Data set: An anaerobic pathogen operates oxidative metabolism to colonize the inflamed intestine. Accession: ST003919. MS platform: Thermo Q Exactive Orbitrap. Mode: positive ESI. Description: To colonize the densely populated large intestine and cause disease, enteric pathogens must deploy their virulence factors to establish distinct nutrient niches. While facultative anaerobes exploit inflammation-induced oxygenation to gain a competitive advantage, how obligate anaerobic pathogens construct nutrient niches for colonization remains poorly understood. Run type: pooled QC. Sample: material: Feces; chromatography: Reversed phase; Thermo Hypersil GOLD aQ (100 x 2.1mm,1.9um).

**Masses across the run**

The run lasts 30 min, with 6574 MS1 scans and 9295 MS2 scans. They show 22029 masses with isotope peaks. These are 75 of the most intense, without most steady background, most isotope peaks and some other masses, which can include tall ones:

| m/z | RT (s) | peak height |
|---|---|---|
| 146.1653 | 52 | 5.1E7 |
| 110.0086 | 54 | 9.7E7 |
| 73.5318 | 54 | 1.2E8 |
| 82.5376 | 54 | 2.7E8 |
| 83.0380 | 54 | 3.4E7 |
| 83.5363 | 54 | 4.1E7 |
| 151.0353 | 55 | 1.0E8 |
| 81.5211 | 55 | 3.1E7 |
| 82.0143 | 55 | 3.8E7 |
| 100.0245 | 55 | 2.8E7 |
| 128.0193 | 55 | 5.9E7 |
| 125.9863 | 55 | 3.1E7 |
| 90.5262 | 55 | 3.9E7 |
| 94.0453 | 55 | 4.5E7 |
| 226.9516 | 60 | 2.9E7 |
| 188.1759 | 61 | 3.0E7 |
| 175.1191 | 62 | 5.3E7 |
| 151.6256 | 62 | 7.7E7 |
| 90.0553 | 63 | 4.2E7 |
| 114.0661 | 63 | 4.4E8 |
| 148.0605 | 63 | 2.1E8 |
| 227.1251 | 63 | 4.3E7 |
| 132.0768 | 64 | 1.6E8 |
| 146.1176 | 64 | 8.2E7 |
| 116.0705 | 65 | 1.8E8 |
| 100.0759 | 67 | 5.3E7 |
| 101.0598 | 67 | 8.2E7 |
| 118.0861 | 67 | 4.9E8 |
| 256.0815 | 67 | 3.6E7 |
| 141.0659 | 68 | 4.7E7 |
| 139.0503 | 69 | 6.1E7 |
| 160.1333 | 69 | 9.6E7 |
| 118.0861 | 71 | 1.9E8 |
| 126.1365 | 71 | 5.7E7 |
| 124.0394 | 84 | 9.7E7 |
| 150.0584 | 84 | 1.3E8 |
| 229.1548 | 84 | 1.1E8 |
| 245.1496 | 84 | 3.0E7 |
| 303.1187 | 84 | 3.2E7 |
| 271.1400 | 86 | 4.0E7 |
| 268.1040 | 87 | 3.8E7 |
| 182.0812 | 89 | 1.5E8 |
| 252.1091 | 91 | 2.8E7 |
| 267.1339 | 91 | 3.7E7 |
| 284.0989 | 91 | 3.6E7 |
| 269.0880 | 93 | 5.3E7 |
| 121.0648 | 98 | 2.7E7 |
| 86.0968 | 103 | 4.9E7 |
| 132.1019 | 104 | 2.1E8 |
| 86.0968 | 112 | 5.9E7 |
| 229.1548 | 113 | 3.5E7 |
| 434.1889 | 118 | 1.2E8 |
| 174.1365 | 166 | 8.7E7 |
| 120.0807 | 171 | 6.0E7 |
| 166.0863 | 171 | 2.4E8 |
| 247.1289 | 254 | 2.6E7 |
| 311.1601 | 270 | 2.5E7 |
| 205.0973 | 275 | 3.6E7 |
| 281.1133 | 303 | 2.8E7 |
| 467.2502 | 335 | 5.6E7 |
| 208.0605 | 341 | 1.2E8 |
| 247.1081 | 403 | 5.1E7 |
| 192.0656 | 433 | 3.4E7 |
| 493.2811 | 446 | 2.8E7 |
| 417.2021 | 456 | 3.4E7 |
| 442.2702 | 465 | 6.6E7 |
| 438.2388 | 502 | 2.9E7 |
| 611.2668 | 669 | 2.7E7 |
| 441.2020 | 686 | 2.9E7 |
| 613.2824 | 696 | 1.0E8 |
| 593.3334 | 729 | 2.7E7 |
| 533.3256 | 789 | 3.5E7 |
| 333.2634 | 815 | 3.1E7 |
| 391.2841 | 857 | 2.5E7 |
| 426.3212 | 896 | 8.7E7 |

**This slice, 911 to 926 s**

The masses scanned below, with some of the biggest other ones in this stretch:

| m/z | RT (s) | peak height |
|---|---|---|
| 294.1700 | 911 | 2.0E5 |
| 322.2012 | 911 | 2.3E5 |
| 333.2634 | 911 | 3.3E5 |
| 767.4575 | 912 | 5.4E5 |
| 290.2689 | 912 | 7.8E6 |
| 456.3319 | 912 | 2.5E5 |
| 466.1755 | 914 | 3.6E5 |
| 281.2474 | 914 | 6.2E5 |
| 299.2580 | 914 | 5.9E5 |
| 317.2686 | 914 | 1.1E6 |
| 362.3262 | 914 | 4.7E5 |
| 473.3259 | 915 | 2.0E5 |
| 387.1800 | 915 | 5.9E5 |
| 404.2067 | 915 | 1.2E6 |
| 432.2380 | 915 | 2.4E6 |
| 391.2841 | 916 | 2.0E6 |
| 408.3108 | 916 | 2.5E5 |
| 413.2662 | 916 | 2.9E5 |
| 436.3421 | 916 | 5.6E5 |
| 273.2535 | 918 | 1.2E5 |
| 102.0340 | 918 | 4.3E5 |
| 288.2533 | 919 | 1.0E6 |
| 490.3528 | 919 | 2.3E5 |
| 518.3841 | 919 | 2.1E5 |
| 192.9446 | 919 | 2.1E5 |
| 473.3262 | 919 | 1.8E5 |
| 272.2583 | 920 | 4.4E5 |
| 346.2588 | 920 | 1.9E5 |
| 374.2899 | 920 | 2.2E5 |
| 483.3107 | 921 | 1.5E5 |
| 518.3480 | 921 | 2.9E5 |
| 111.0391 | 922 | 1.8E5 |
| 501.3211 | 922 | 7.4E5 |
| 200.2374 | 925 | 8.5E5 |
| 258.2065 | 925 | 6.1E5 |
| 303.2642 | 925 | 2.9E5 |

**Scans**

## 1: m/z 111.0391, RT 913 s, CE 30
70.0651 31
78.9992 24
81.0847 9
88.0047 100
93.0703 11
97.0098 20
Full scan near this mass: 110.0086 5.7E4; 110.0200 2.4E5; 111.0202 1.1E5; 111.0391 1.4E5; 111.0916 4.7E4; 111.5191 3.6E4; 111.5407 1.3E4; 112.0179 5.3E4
Unassigned. The spectrum may be mixed.

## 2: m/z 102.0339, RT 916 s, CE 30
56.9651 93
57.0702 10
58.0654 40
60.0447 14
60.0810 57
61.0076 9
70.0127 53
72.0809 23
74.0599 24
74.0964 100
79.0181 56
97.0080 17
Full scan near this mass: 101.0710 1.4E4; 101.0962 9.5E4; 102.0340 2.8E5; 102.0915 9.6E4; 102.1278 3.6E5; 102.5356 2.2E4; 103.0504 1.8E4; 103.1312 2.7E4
No annotation. The spectrum may be mixed.

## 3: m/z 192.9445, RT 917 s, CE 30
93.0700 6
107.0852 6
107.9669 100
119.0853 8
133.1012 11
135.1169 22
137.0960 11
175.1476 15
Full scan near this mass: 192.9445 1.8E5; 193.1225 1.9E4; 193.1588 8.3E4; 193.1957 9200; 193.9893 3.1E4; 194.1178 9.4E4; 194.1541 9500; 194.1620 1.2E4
No annotation.

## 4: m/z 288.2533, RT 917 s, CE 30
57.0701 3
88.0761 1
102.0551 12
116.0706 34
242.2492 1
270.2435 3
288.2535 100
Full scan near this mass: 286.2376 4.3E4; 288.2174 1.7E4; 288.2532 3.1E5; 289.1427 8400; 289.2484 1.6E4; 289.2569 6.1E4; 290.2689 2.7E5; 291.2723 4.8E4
Tentatively 2-(dodecylamino)-3-hydroxybutanoic acid, CCCCCCCCCCCCNC(C(=O)O)C(C)O or a related isomer (C16H33NO3, [M+H]+). Confidence 0.58.
Peak formulas, by exact mass: 57.0701 = C4H9+ | 88.0761 = C4H10NO+ | 102.0551 = C4H8NO2+ | 116.0706 = C5H10NO2+ | 270.2435 = C16H32NO2+ loss of H2O | 288.2535 = C16H34NO3+ (precursor)

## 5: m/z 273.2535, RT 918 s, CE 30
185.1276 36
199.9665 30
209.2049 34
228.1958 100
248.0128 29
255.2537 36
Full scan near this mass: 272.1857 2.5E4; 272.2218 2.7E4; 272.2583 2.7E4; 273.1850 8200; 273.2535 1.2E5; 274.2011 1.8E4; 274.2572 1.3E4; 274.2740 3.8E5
Tentative composition C15H33N2O2+. A better scan would help confirm this. Some main peaks are unassigned, so the spectrum may be mixed.

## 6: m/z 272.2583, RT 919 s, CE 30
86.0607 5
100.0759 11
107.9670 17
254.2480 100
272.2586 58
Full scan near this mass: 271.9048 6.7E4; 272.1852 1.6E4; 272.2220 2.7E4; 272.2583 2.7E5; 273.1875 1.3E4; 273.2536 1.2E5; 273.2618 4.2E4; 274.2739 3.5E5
C16H34NO2+; most likely C16H33NO2 as [M+H]+. No structure assigned. Confidence 0.79.
Possible structures for C16H33NO2 [M+H]+ (probability): CCCCCCCCCCCCN1CCOC(O)C1 (in silico), p=11% | something else, p=89%
Peak formulas, by exact mass: 86.0607 = C4H8NO+ | 100.0759 = C5H10NO+ | 254.2480 = C16H32NO+ loss of H2O | 272.2586 = C16H34NO2+ (precursor)

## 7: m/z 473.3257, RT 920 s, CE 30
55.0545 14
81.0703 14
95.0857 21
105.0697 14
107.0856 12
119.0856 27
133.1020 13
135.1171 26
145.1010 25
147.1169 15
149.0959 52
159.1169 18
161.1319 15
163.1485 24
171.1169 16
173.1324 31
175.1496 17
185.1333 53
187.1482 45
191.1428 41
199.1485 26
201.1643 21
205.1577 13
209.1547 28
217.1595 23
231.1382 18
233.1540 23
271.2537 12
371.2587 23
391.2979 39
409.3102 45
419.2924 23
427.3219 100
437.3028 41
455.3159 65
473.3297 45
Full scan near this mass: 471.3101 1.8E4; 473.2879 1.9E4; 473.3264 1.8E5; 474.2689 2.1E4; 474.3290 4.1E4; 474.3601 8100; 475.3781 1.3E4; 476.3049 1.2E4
C29H45O5+; most likely C29H44O5 as [M+H]+. No structure assigned. Confidence 0.89.
Peak formulas, by exact mass: 55.0545 = C4H7+ | 81.0703 = C6H9+ | 95.0857 = C7H11+ | 105.0697 = C8H9+ | 107.0856 = C8H11+ | 119.0856 = C9H11+ | 133.1020 = C10H13+ | 135.1171 = C10H15+ | 145.1010 = C11H13+ | 147.1169 = C11H15+ | 149.0959 = C10H13O+ | 159.1169 = C12H15+ | 161.1319 = C12H17+ | 163.1485 = C12H19+ | 171.1169 = C13H15+ | 173.1324 = C13H17+ | 185.1333 = C14H17+ | 187.1482 = C14H19+ | 191.1428 = C13H19O+ | 199.1485 = C15H19+ | 201.1643 = C15H21+ | 209.1547 = C13H21O2+ | 217.1595 = C15H21O+ | 231.1382 = C15H19O2+ | 233.1540 = C15H21O2+ | 371.2587 = C24H35O3+ | 409.3102 = C28H41O2+ loss of CH2O2 + H2O | 427.3219 = C28H43O3+ loss of CH2O2 | 455.3159 = C29H43O4+ loss of H2O | 473.3297 = C29H45O5+ (precursor)

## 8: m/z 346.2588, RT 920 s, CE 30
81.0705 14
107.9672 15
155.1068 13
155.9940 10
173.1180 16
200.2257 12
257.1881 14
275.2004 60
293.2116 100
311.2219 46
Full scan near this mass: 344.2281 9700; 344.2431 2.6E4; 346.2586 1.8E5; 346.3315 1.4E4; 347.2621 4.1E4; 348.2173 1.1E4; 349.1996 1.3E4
Tentative composition C18H36NO5+. Confidence 0.68.
Peak formulas, by exact mass: 81.0705 = C6H9+ | 155.1068 = C9H15O2+ | 173.1180 = C9H17O3+ | 275.2004 = C18H27O2+ | 293.2116 = C18H29O3+ loss of 2 H2O + NH3 | 311.2219 = C18H31O4+ loss of H2O + NH3

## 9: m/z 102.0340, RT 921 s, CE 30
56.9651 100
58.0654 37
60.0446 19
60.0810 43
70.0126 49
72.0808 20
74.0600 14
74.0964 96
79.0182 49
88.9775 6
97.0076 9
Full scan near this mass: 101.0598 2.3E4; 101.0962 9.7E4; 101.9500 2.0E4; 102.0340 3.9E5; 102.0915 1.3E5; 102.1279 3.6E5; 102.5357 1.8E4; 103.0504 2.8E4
No annotation. The spectrum may be mixed.

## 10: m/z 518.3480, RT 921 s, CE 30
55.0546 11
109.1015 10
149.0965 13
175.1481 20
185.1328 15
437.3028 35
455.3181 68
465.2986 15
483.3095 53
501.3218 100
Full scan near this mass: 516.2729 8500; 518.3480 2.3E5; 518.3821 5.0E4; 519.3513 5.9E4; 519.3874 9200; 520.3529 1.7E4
C30H48NO6+; most likely C30H44O6 as [M+NH4]+. No structure assigned. Confidence 0.99.
Peak formulas, by exact mass: 55.0546 = C4H7+ | 109.1015 = C8H13+ | 149.0965 = C10H13O+ | 175.1481 = C13H19+ | 185.1328 = C14H17+ | 483.3095 = C30H43O5+ loss of H2O + NH3 | 501.3218 = C30H45O6+ loss of NH3

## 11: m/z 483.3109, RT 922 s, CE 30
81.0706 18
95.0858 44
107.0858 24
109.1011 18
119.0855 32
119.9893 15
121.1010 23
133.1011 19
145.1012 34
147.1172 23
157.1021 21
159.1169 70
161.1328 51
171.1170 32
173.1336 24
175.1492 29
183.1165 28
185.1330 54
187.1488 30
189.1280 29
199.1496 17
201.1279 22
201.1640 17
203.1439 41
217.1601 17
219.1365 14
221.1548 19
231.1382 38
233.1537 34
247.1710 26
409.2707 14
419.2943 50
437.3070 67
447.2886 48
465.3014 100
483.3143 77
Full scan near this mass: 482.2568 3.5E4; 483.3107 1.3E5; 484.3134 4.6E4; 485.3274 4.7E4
Elutes with scan 10, whose fragments include this mass, so it may be a piece formed before the scan. From this scan alone: Neutral losses: H2O to 465.3014, CH2O2 + H2O to 419.2943. Fragments with one fitting formula: 171.1170 C13H15+, 161.1328 C12H17+, 159.1169 C12H15+, 147.1172 C11H15+, 145.1012 C11H13+, 133.1011 C10H13+, 121.1010 C9H13+, 119.0855 C9H11+, 109.1011 C8H13+, 107.0858 C8H11+, 95.0858 C7H11+.

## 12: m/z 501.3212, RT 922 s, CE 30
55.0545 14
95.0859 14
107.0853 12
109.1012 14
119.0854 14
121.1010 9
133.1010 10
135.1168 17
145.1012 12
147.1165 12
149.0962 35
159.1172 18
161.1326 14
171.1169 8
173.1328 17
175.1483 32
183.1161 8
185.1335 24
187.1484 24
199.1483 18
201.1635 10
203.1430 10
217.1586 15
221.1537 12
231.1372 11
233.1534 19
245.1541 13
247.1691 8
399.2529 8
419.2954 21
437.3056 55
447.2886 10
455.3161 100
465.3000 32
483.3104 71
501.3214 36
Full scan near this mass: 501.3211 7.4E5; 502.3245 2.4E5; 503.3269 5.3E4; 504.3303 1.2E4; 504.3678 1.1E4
Elutes with scan 10, and the two masses fit one molecule, C30H44O6, as [M+NH4]+ there and [M+H]+ here. That would make the ion C30H45O6+.
Peak formulas, by exact mass: 55.0545 = C4H7+ | 95.0859 = C7H11+ | 107.0853 = C8H11+ | 109.1012 = C8H13+ | 119.0854 = C9H11+ | 121.1010 = C9H13+ | 133.1010 = C10H13+ | 135.1168 = C10H15+ | 145.1012 = C11H13+ | 147.1165 = C11H15+ | 149.0962 = C10H13O+ | 159.1172 = C12H15+ | 161.1326 = C12H17+ | 171.1169 = C13H15+ | 173.1328 = C13H17+ | 175.1483 = C13H19+ | 183.1161 = C14H15+ | 185.1335 = C14H17+ | 187.1484 = C14H19+ | 199.1483 = C15H19+ | 201.1635 = C15H21+ | 203.1430 = C14H19O+ | 217.1586 = C15H21O+ | 221.1537 = C14H21O2+ | 233.1534 = C15H21O2+ | 245.1541 = C16H21O2+ | 247.1691 = C16H23O2+ | 399.2529 = C25H35O4+ | 419.2954 = C29H39O2+ | 437.3056 = C29H41O3+ loss of CH2O2 + H2O | 447.2886 = C30H39O3+ loss of 3 H2O | 455.3161 = C29H43O4+ loss of CH2O2 | 465.3000 = C30H41O4+ loss of 2 H2O | 483.3104 = C30H43O5+ loss of H2O | 501.3214 = C30H45O6+ (precursor)

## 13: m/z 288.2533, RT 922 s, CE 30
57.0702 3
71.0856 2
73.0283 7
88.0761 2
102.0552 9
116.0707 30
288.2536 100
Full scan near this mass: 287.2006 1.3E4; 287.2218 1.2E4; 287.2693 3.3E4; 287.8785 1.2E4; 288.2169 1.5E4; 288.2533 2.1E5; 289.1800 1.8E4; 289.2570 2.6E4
[M+H]+ of C16H33NO3; probably 2-(dodecylamino)-3-hydroxybutanoic acid, CCCCCCCCCCCCNC(C(=O)O)C(C)O or a near isomer. Confidence 0.78.
Possible structures for C16H33NO3 [M+H]+ (probability): 2-(dodecylamino)-3-hydroxybutanoic acid, CCCCCCCCCCCCNC(C(=O)O)C(C)O, p=34% | 3-[2-hydroxydodecyl(methyl)amino]propanoic acid, CCCCCCCCCCC(O)CN(C)CCC(=O)O, p=6% | something else, p=60%
Peak formulas, by exact mass: 57.0702 = C4H9+ | 71.0856 = C5H11+ | 73.0283 = C3H5O2+ | 88.0761 = C4H10NO+ | 102.0552 = C4H8NO2+ | 116.0707 = C5H10NO2+ | 288.2536 = C16H34NO3+ (precursor)

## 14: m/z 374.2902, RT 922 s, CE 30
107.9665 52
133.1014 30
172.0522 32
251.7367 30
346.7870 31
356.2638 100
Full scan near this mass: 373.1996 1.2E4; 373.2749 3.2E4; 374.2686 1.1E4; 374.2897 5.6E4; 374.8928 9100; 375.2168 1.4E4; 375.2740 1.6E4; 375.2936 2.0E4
Tentative composition C20H40NO5+.

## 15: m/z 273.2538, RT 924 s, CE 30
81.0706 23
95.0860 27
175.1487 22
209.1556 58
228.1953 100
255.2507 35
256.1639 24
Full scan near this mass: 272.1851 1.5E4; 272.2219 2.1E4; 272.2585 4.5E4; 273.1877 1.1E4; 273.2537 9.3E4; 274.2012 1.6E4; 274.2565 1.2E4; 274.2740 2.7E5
Tentative composition C15H33N2O2+. A better scan would help confirm this. Confidence 0.70.
Peak formulas, by exact mass: 81.0706 = C6H9+ | 95.0860 = C7H11+ | 228.1953 = C13H26NO2+ loss of C2H7N

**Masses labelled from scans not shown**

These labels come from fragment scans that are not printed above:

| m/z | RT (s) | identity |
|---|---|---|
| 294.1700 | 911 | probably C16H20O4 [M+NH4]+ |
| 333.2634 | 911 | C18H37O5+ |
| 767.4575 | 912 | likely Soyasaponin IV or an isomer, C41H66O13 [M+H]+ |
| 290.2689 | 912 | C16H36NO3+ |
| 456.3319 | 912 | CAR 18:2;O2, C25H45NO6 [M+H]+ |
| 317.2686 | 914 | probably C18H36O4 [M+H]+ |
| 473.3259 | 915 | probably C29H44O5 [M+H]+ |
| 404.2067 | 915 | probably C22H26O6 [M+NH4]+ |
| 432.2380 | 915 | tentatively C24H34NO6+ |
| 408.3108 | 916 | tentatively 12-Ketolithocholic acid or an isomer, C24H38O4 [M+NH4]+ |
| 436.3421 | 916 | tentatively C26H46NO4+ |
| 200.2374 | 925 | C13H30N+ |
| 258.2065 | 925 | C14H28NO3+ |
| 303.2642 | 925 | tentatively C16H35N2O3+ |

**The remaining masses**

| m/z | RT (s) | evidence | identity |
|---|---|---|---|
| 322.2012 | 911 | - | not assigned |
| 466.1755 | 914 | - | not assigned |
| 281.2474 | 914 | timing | probably [M+H-2H2O]+ of the molecule that gives 317.2686 (C18H36O4) |
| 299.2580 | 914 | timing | probably [M+H-H2O]+ of the molecule that gives 317.2686 (C18H36O4) |
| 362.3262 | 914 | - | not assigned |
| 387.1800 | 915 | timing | probably [M+H]+ of the molecule that gives 404.2067 (C22H26O6) |
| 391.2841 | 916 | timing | probably [M+H]+ of the molecule that gives 408.3108 (tentatively 12-Ketolithocholic acid or an isomer) |
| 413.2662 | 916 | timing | probably [M+Na]+ of the molecule that gives 408.3108 (tentatively 12-Ketolithocholic acid or an isomer) |
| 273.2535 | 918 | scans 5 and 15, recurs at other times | tentatively C15H33N2O2+ (the spectrum may be mixed) (perhaps background, or a peak's tail) |
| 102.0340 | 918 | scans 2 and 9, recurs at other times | not assigned (perhaps background, or a peak's tail) |
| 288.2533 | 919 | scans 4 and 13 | likely 2-(dodecylamino)-3-hydroxybutanoic acid or an isomer, C16H33NO3 [M+H]+ |
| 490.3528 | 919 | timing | probably [M+NH4]+ of the molecule that gives 473.3262 (C29H44O5) |
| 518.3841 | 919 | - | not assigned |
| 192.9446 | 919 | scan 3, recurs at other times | not assigned (perhaps background, or a peak's tail) |
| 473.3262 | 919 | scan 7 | probably C29H44O5 [M+H]+ |
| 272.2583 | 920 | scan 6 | probably C16H33NO2 [M+H]+ |
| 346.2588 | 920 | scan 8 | tentatively C18H36NO5+ |
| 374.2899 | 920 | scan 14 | tentatively C20H40NO5+ |
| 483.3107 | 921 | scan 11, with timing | probably an in-source fragment of the molecule that gives 518.3480 (C30H44O6) |
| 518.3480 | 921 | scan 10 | probably C30H44O6 [M+NH4]+ |
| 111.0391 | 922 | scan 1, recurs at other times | not assigned (perhaps background, or a peak's tail) |
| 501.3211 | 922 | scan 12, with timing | probably [M+H]+ of the molecule that gives 518.3480 (C30H44O6) |

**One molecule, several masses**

- At 914 s, 3 masses probably come from one molecule, C18H36O4: 317.2686 [M+H]+, 299.2580 [M+H-H2O]+ and 281.2474 [M+H-2H2O]+.
- At 915 s, 2 masses probably come from one molecule, C22H26O6: 404.2067 [M+NH4]+ and 387.1800 [M+H]+.
- At 916 s, 3 masses probably come from one molecule, tentatively 12-Ketolithocholic acid or an isomer (C24H38O4): 408.3108 [M+NH4]+, 391.2841 [M+H]+ and 413.2662 [M+Na]+.
- At 919 s, 2 masses probably come from one molecule, C29H44O5: 473.3262 [M+H]+ and 490.3528 [M+NH4]+.
- At 921 s, 3 masses probably come from one molecule, C30H44O6: 518.3480 [M+NH4]+, 501.3211 [M+H]+ and 483.3107 fragment.